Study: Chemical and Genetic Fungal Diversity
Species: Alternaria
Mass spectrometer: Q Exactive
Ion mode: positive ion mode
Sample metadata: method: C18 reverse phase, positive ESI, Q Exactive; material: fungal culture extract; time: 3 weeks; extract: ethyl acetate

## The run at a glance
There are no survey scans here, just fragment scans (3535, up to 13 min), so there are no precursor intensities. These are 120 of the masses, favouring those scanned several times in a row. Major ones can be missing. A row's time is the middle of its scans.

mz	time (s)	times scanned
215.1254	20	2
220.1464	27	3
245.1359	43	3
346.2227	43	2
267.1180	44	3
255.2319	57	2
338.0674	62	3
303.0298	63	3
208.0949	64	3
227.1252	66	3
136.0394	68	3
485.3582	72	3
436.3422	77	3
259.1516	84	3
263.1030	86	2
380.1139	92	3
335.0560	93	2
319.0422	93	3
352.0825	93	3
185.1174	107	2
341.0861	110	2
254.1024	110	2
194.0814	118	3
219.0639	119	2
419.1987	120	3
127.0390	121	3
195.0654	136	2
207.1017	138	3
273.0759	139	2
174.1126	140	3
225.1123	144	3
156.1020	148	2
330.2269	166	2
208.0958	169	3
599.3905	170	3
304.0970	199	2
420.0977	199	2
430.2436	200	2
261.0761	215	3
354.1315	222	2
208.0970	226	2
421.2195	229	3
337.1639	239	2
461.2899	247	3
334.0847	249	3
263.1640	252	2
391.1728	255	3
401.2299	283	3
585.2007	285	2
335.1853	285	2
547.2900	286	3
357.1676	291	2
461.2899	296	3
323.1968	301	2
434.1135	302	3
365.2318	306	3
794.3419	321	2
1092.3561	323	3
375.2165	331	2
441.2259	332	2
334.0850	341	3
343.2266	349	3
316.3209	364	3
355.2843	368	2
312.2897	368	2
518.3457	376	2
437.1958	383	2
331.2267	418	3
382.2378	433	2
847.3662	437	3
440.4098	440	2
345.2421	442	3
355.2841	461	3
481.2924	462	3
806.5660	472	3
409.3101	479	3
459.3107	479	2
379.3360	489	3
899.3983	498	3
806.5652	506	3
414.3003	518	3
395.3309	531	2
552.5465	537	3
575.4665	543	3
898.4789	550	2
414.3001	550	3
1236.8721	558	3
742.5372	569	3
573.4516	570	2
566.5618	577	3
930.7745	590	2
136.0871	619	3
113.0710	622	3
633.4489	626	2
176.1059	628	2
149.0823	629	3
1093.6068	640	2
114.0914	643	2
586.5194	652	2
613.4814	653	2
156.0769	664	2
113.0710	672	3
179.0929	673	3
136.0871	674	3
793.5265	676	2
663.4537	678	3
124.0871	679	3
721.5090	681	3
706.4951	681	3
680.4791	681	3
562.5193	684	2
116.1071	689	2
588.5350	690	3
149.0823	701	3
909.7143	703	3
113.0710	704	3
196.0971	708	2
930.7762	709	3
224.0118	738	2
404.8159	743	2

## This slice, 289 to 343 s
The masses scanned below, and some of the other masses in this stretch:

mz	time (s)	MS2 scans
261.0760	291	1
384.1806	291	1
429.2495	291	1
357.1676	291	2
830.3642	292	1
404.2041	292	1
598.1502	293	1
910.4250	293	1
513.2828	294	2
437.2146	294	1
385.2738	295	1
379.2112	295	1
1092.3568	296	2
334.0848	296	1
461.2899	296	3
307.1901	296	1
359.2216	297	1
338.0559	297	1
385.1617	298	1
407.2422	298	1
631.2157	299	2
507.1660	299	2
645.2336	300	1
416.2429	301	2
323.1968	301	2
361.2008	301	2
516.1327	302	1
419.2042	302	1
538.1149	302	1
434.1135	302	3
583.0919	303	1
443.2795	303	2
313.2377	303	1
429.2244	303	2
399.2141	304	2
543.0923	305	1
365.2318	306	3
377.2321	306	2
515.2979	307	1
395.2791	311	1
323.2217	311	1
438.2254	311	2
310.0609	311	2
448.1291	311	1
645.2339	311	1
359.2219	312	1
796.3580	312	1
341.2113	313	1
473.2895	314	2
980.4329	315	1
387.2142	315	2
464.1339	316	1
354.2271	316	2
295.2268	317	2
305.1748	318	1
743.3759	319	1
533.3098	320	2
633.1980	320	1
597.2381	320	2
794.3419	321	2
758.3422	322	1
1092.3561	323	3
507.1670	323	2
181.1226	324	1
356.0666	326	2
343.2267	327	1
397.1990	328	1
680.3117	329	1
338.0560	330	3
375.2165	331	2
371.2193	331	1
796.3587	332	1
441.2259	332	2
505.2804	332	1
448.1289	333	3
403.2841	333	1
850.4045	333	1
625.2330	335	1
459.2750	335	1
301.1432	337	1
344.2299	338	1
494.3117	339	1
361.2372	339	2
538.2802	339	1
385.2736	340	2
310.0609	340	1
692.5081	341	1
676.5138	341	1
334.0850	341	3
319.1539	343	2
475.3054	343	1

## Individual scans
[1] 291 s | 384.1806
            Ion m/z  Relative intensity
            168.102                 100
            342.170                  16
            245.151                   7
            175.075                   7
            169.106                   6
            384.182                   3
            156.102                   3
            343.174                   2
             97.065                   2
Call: The ion is C22H26NO5+. This ion alone may not settle the call.
Peak formulas, by exact mass:
  384.182 C22H26NO5+ precursor
  342.170 C20H24NO4+ (loss of C2H2O)
  175.075 C11H11O2+
  168.102 C9H14NO2+

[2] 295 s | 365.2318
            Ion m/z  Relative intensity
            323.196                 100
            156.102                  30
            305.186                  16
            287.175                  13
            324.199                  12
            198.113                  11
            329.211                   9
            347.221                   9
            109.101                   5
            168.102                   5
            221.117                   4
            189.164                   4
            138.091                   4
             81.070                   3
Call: C21H33O5+; most likely C21H32O5 as [M+H]+. No structure assigned. Much of the strong signal is not assigned to this ion.

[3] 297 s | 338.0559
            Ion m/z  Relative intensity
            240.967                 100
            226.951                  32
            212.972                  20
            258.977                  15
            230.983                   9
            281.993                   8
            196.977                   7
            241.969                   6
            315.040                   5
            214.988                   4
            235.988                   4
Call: Reads as inorganic or metal-containing ion.

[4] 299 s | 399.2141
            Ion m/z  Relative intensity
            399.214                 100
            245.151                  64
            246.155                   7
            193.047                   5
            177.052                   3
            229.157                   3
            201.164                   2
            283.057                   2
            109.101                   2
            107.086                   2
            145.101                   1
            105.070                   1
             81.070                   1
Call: C22H32NaO5+; most likely C22H32O5 as [M+Na]+. No structure assigned.
Peak formulas, by exact mass:
  399.214 C22H32NaO5+ precursor
  245.151 C14H22NaO2+
  229.157 C14H22NaO+
  193.047 C8H10NaO4+
  177.052 C8H10NaO3+

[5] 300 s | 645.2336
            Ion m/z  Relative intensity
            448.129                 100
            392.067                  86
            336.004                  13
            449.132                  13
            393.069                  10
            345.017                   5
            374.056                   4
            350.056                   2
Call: Best ion formula, uncertain: C33H39O13+. The selected precursor is its M+2 isotope peak.

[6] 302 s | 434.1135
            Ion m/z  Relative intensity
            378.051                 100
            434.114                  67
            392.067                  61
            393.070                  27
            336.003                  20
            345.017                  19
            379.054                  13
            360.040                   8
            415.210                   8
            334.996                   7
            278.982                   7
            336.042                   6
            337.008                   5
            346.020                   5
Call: Neutral losses: C3H6 to 392.067, C4H8 to 378.051.

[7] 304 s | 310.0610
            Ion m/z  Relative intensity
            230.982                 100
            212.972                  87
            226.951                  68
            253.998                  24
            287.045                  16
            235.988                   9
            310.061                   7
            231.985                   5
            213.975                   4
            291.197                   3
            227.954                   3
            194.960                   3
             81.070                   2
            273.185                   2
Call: Reads as inorganic or metal-containing ion.

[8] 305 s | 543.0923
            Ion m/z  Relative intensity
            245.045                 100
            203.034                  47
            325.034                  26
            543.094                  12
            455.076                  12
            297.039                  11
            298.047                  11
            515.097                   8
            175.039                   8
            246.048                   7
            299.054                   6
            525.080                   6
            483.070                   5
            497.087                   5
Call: C29H19O11+; most likely C29H18O11 as [M+H]+. No structure assigned.
Peak formulas, by exact mass:
  543.094 C29H19O11+ precursor
  525.080 C29H17O10+ (loss of H2O)
  515.097 C28H19O10+ (loss of CO)
  497.087 C28H17O9+ (loss of CH2O2)
  483.070 C27H15O9+ (loss of C2H4O2)
  455.076 C26H15O8+ (loss of C3H4O3)
  325.034 C17H9O7+
  299.054 C16H11O6+
  298.047 C16H10O6+•
  297.039 C16H9O6+
  245.045 C13H9O5+
  203.034 C11H7O4+
  175.039 C10H7O3+

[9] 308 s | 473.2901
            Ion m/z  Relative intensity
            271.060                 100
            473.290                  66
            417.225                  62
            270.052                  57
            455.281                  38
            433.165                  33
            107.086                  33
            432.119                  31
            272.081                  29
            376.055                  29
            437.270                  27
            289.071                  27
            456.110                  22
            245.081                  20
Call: The ion is C28H41O6+. This scan alone may not settle the call.

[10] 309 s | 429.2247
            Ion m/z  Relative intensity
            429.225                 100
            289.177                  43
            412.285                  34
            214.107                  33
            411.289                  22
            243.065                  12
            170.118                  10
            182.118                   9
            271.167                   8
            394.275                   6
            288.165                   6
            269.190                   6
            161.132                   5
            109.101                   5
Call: C23H34NaO6+; most likely C23H34O6 as [M+Na]+. No structure assigned.

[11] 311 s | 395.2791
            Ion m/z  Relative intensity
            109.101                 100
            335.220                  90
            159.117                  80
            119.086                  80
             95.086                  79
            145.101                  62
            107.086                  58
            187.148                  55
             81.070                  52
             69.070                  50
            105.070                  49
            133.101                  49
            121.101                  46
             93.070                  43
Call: The ion is C23H39O5+.
Peak formulas, by exact mass:
  187.148 C14H19+
  159.117 C12H15+
  145.101 C11H13+
  133.101 C10H13+
  121.101 C9H13+
  119.086 C9H11+
  109.101 C8H13+
  107.086 C8H11+
  105.070 C8H9+
  95.086 C7H11+
  93.070 C7H9+
  81.070 C6H9+
  69.070 C5H9+

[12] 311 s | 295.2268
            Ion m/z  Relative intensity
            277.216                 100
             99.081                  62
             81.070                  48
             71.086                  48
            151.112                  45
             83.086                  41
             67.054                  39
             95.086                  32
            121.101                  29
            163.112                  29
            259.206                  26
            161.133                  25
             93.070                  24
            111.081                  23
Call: Tentatively the lipid FA 18:3;O (C18H30O3, [M+H]+).
Peak formulas, by exact mass:
  277.216 C18H29O2+ (loss of H2O)
  259.206 C18H27O+ (loss of 2 H2O)
  163.112 C11H15O+
  161.133 C12H17+
  151.112 C10H15O+
  121.101 C9H13+
  111.081 C7H11O+
  99.081 C6H11O+
  95.086 C7H11+
  93.070 C7H9+
  83.086 C6H11+
  81.070 C6H9+
  71.086 C5H11+
  67.054 C5H7+

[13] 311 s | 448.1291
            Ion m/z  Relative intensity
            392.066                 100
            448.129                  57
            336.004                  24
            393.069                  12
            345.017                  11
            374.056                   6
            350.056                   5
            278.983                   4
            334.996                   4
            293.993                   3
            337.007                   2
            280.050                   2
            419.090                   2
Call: Reads as metal adduct ion.

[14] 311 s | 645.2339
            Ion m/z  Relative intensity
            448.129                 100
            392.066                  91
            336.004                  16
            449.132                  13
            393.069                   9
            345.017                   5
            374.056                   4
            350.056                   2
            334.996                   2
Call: Best ion formula, uncertain: C33H39O13+. The selected precursor is its M+2 isotope peak.

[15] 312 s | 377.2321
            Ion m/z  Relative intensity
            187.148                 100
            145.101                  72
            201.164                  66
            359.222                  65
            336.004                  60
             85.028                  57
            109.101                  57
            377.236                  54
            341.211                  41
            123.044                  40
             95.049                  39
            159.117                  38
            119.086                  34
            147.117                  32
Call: Neutral losses: H2O to 359.222, 2 H2O to 341.211. Small ions: 159.117 C12H15+, 147.117 C11H15+, 145.101 C11H13+, 123.044 C7H7O2+, 119.086 C9H11+, 109.101 C8H13+, 95.049 C6H7O+, 85.028 C4H5O2+.

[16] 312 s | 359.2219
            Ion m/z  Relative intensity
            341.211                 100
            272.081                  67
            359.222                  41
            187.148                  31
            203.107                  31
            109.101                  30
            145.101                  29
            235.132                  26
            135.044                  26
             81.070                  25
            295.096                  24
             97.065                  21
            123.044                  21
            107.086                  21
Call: C22H31O4+; most likely C22H30O4 as [M+H]+. No structure assigned.
Peak formulas, by exact mass:
  359.222 C22H31O4+ precursor
  341.211 C22H29O3+ (loss of H2O)
  235.132 C14H19O3+
  203.107 C13H15O2+
  187.148 C14H19+
  145.101 C11H13+
  135.044 C8H7O2+
  123.044 C7H7O2+
  109.101 C8H13+
  107.086 C8H11+
  97.065 C6H9O+
  81.070 C6H9+

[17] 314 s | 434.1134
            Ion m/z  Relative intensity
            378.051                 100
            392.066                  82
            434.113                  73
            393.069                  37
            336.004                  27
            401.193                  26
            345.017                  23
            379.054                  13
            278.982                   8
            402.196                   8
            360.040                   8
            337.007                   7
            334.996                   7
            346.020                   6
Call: Neutral losses: C3H6 to 392.066, C4H8 to 378.051.

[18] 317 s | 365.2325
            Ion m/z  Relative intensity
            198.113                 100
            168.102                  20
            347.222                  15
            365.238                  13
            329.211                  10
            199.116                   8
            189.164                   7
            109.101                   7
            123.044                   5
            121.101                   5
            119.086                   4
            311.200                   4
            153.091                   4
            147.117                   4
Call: C21H33O5+; most likely C21H32O5 as [M+H]+. No structure assigned. Much of the strong signal is not assigned to this ion.

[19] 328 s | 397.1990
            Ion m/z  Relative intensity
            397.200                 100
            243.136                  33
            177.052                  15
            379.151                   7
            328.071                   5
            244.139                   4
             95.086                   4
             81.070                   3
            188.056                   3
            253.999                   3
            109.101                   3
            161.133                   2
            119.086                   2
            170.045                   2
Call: C22H30NaO5+; most likely C22H30O5 as [M+Na]+. No structure assigned.
Peak formulas, by exact mass:
  397.200 C22H30NaO5+ precursor
  243.136 C14H20NaO2+
  177.052 C8H10NaO3+
  161.133 C12H17+
  119.086 C9H11+
  109.101 C8H13+
  95.086 C7H11+
  81.070 C6H9+

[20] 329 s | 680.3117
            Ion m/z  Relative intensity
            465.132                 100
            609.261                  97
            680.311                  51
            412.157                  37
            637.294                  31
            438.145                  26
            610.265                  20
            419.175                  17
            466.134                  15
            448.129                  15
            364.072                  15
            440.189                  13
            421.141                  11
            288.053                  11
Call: Unknown.

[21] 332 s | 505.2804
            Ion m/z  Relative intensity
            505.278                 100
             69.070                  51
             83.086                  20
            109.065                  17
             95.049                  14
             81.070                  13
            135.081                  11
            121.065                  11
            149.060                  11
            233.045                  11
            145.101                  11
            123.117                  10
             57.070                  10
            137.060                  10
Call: Best ion formula, uncertain: C28H41O8+.
Peak formulas, by exact mass:
  505.278 C28H41O8+ precursor
  233.045 C12H9O5+
  149.060 C9H9O2+
  145.101 C11H13+
  137.060 C8H9O2+
  135.081 C9H11O+
  123.117 C9H15+
  121.065 C8H9O+
  109.065 C7H9O+
  95.049 C6H7O+
  83.086 C6H11+
  81.070 C6H9+
  69.070 C5H9+
  57.070 C4H9+

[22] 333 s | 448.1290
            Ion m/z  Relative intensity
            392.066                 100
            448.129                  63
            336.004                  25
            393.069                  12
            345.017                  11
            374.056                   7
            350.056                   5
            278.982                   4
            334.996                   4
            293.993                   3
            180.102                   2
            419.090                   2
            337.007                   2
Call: Reads as metal adduct ion.

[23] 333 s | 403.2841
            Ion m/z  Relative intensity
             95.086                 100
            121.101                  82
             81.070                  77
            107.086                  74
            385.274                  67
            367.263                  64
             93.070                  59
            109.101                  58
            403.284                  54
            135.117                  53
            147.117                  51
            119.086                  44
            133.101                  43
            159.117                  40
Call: Tentatively terpestacin, CC1=CCC2(C)C(=O)C(O)=C(C(C)CO)C2CC=C(C)C(O)CCC(C)=CCC1 (C25H38O4, [M+H]+).
Ranked candidates for C25H38O4 [M+H]+:
  terpestacin, CC1=CCC2(C)C(=O)C(O)=C(C(C)CO)C2CC=C(C)C(O)CCC(C)=CCC1, p=0.51
  something else, p=0.49
Peak formulas, by exact mass:
  403.284 C25H39O4+ precursor
  385.274 C25H37O3+ (loss of H2O)
  367.263 C25H35O2+ (loss of 2 H2O)
  159.117 C12H15+
  147.117 C11H15+
  135.117 C10H15+
  133.101 C10H13+
  121.101 C9H13+
  119.086 C9H11+
  109.101 C8H13+
  107.086 C8H11+
  95.086 C7H11+
  93.070 C7H9+
  81.070 C6H9+

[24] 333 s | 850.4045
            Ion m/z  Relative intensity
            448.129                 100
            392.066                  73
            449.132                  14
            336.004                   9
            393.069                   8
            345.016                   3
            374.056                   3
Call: Best ion formula, uncertain: C46H60NO14+. This ion alone may not settle the call.

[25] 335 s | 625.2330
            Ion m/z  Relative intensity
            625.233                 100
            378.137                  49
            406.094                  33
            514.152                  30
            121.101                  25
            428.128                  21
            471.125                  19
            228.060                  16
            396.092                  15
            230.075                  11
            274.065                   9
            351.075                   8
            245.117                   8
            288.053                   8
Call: Small ions: 121.101 C9H13+.

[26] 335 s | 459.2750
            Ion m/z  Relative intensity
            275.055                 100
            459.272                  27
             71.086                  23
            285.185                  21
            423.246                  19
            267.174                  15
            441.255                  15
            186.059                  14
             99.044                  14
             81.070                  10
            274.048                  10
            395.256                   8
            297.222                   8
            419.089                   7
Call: Best ion formula, uncertain: C27H39O6+. This scan alone may not settle the call.
Peak formulas, by exact mass:
  459.272 C27H39O6+ precursor
  297.222 C21H29O+
  285.185 C19H25O2+
  275.055 C14H11O6+
  267.174 C19H23O+
  99.044 C5H7O2+
  81.070 C6H9+
  71.086 C5H11+

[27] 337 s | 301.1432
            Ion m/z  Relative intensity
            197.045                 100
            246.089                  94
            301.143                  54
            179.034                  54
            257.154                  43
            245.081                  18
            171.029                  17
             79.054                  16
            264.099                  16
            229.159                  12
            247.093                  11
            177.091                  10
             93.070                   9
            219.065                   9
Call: Best ion formula, uncertain: C18H21O4+.
Peak formulas, by exact mass:
  301.143 C18H21O4+ precursor
  257.154 C17H21O2+ (loss of CO2)
  246.089 C14H14O4+•
  245.081 C14H13O4+ (loss of C4H8)
  229.159 C16H21O+ (loss of C2O3)
  219.065 C12H11O4+ (loss of C6H10)
  179.034 C9H7O4+
  177.091 C11H13O2+
  93.070 C7H9+
  79.054 C6H7+

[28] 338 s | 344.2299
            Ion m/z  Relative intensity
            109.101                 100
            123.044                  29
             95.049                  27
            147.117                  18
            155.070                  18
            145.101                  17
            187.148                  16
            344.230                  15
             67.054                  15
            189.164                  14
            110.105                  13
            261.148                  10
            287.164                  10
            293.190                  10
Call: The ion is C22H31O3+. The selected precursor is its M+1 isotope peak.

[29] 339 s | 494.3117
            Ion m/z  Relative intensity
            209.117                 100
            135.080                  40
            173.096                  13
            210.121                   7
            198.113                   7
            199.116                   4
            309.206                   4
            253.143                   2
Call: Likely CCCCOCCOCC(O)COc1ccc(C(C)(C)c2ccc(OCC(O)CO)cc2)cc1 (C27H40O7, [M+NH4]+). Class: Benzene and substituted derivatives.
Ranked candidates for C27H40O7 [M+NH4]+:
  CCCCOCCOCC(O)COc1ccc(C(C)(C)c2ccc(OCC(O)CO)cc2)cc1, p=0.78
  something else, p=0.22
Peak formulas, by exact mass:
  209.117 C12H17O3+ (*C(C)(C)c1ccc(OCC(O)CO)cc1)
  198.113 C10H16NO3+
  173.096 C12H13O+
  135.080 C9H11O+

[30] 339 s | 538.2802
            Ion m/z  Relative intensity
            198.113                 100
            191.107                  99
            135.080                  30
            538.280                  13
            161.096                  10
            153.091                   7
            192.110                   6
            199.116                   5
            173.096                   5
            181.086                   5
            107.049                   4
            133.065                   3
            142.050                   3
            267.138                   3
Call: Formula candidates: C31H40NO7+, score 0.75. If C31H40NO7+: fragments: 198.113 C10H16NO3+, 191.107 C12H15O2+, 181.086 C10H13O3+, 173.096 C12H13O+, 161.096 C11H13O+, 153.091 C9H13O2+, 135.080 C9H11O+.

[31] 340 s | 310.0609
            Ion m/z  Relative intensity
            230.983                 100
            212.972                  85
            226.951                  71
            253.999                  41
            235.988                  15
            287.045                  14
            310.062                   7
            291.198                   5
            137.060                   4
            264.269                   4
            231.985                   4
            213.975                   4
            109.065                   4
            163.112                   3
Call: Reads as inorganic or metal-containing ion.

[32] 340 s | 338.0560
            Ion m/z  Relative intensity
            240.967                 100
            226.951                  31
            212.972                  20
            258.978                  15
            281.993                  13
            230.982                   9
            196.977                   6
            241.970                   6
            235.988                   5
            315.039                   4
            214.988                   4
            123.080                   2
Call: Reads as inorganic or metal-containing ion.

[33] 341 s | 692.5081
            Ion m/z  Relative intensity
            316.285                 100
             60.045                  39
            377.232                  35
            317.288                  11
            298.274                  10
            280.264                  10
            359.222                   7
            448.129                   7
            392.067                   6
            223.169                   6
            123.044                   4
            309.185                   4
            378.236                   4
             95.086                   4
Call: Formula candidates: C40H70NO8+, score 0.23. Small ions: 60.045 C2H6NO+.

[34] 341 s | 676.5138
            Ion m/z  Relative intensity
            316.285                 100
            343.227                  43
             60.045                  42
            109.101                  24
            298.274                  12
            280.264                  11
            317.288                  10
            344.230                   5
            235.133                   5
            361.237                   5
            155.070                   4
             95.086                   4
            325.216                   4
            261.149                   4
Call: Formula candidates: C40H70NO7+, score 0.79. If right, neutral C40H69NO7, [M+H]+. If C40H70NO7+: assigned ions: 361.237 C22H33O4+, 343.227 C22H31O3+, 316.285 C18H38NO3+, 298.274 C18H36NO2+, 280.264 C18H34NO+, 235.133 C14H19O3+, 155.070 C8H11O3+, 109.101 C8H13+, 60.045 C2H6NO+.

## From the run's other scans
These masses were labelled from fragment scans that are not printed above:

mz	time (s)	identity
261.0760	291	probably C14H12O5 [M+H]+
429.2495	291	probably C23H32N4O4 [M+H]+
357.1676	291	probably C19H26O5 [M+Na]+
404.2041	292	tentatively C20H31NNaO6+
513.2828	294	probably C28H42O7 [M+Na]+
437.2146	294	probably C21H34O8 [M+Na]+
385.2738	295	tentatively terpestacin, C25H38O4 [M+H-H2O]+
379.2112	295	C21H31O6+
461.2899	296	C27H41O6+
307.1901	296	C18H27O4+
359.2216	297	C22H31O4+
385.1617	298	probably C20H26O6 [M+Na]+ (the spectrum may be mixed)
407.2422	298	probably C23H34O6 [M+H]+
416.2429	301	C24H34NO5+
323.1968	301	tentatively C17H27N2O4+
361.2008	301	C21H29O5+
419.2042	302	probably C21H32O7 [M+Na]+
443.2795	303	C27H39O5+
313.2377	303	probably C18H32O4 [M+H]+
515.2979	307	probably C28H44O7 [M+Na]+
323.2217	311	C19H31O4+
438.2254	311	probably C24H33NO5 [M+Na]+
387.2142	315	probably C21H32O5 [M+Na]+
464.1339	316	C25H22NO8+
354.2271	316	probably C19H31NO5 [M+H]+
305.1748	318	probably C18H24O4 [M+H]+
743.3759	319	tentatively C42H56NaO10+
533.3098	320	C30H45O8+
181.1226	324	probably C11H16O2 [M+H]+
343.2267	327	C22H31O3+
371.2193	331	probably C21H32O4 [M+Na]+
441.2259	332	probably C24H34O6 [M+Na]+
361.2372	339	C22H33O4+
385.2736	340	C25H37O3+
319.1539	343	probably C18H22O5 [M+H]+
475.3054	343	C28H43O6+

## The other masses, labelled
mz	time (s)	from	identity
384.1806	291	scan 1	probably C22H26NO5+
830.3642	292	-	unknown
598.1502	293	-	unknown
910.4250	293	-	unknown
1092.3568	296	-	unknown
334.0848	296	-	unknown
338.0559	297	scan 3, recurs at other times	probably an inorganic or metal-containing ion (perhaps background, or a peak's tail)
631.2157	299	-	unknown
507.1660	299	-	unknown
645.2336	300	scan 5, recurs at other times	perhaps an isotope peak of C33H39O13+ (perhaps background, or a peak's tail)
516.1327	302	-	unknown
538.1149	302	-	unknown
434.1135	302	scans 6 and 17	unknown
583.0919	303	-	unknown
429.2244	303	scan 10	probably C23H34O6 [M+Na]+
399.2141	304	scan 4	probably C22H32O5 [M+Na]+
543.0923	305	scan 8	probably C29H18O11 [M+H]+
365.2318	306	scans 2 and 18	probably C21H32O5 [M+H]+ (the spectrum may be mixed)
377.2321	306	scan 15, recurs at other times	unknown (perhaps background, or a peak's tail)
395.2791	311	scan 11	C23H39O5+
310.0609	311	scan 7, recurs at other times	probably an inorganic or metal-containing ion (perhaps background, or a peak's tail)
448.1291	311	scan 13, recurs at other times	probably a metal adduct ion (perhaps background, or a peak's tail)
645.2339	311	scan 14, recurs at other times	perhaps an isotope peak of C33H39O13+ (perhaps background, or a peak's tail)
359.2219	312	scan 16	probably C22H30O4 [M+H]+
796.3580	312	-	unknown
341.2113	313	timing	probably [M+H-H2O]+ of the molecule that gives 359.2219 (C22H30O4)
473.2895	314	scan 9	probably C28H41O6+
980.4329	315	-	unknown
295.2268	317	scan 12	tentatively FA 18:3;O, C18H30O3 [M+H]+
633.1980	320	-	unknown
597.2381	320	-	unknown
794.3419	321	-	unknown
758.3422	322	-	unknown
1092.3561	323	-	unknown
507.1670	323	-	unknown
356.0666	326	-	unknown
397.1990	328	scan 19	probably C22H30O5 [M+Na]+
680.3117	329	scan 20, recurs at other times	unknown (perhaps background, or a peak's tail)
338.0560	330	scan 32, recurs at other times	probably an inorganic or metal-containing ion (perhaps background, or a peak's tail)
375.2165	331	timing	probably [M+H]+ of the molecule that gives 397.1990 (C22H30O5)
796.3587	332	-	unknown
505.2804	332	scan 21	tentatively C28H41O8+
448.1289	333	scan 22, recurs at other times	probably a metal adduct ion (perhaps background, or a peak's tail)
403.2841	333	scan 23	tentatively terpestacin, C25H38O4 [M+H]+
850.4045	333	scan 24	tentatively C46H60NO14+
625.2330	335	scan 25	unknown
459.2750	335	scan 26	tentatively C27H39O6+
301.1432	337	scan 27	tentatively C18H21O4+
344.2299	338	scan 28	perhaps an isotope peak of C22H31O3+
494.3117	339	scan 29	likely CCCCOCCOCC(O)COc1ccc(C(C)(C)c2ccc(OCC(O)CO)cc2)cc1, C27H40O7 [M+NH4]+, usually a lab contaminant
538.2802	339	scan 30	unknown
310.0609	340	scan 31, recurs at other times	probably an inorganic or metal-containing ion (perhaps background, or a peak's tail)
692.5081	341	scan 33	unknown
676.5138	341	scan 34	unknown
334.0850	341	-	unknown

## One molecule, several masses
- At 312 s, 2 masses probably come from one molecule, C22H30O4: 359.2219 [M+H]+ and 341.2113 [M+H-H2O]+.
- At 328 s, 2 masses probably come from one molecule, C22H30O5: 397.1990 [M+Na]+ and 375.2165 [M+H]+.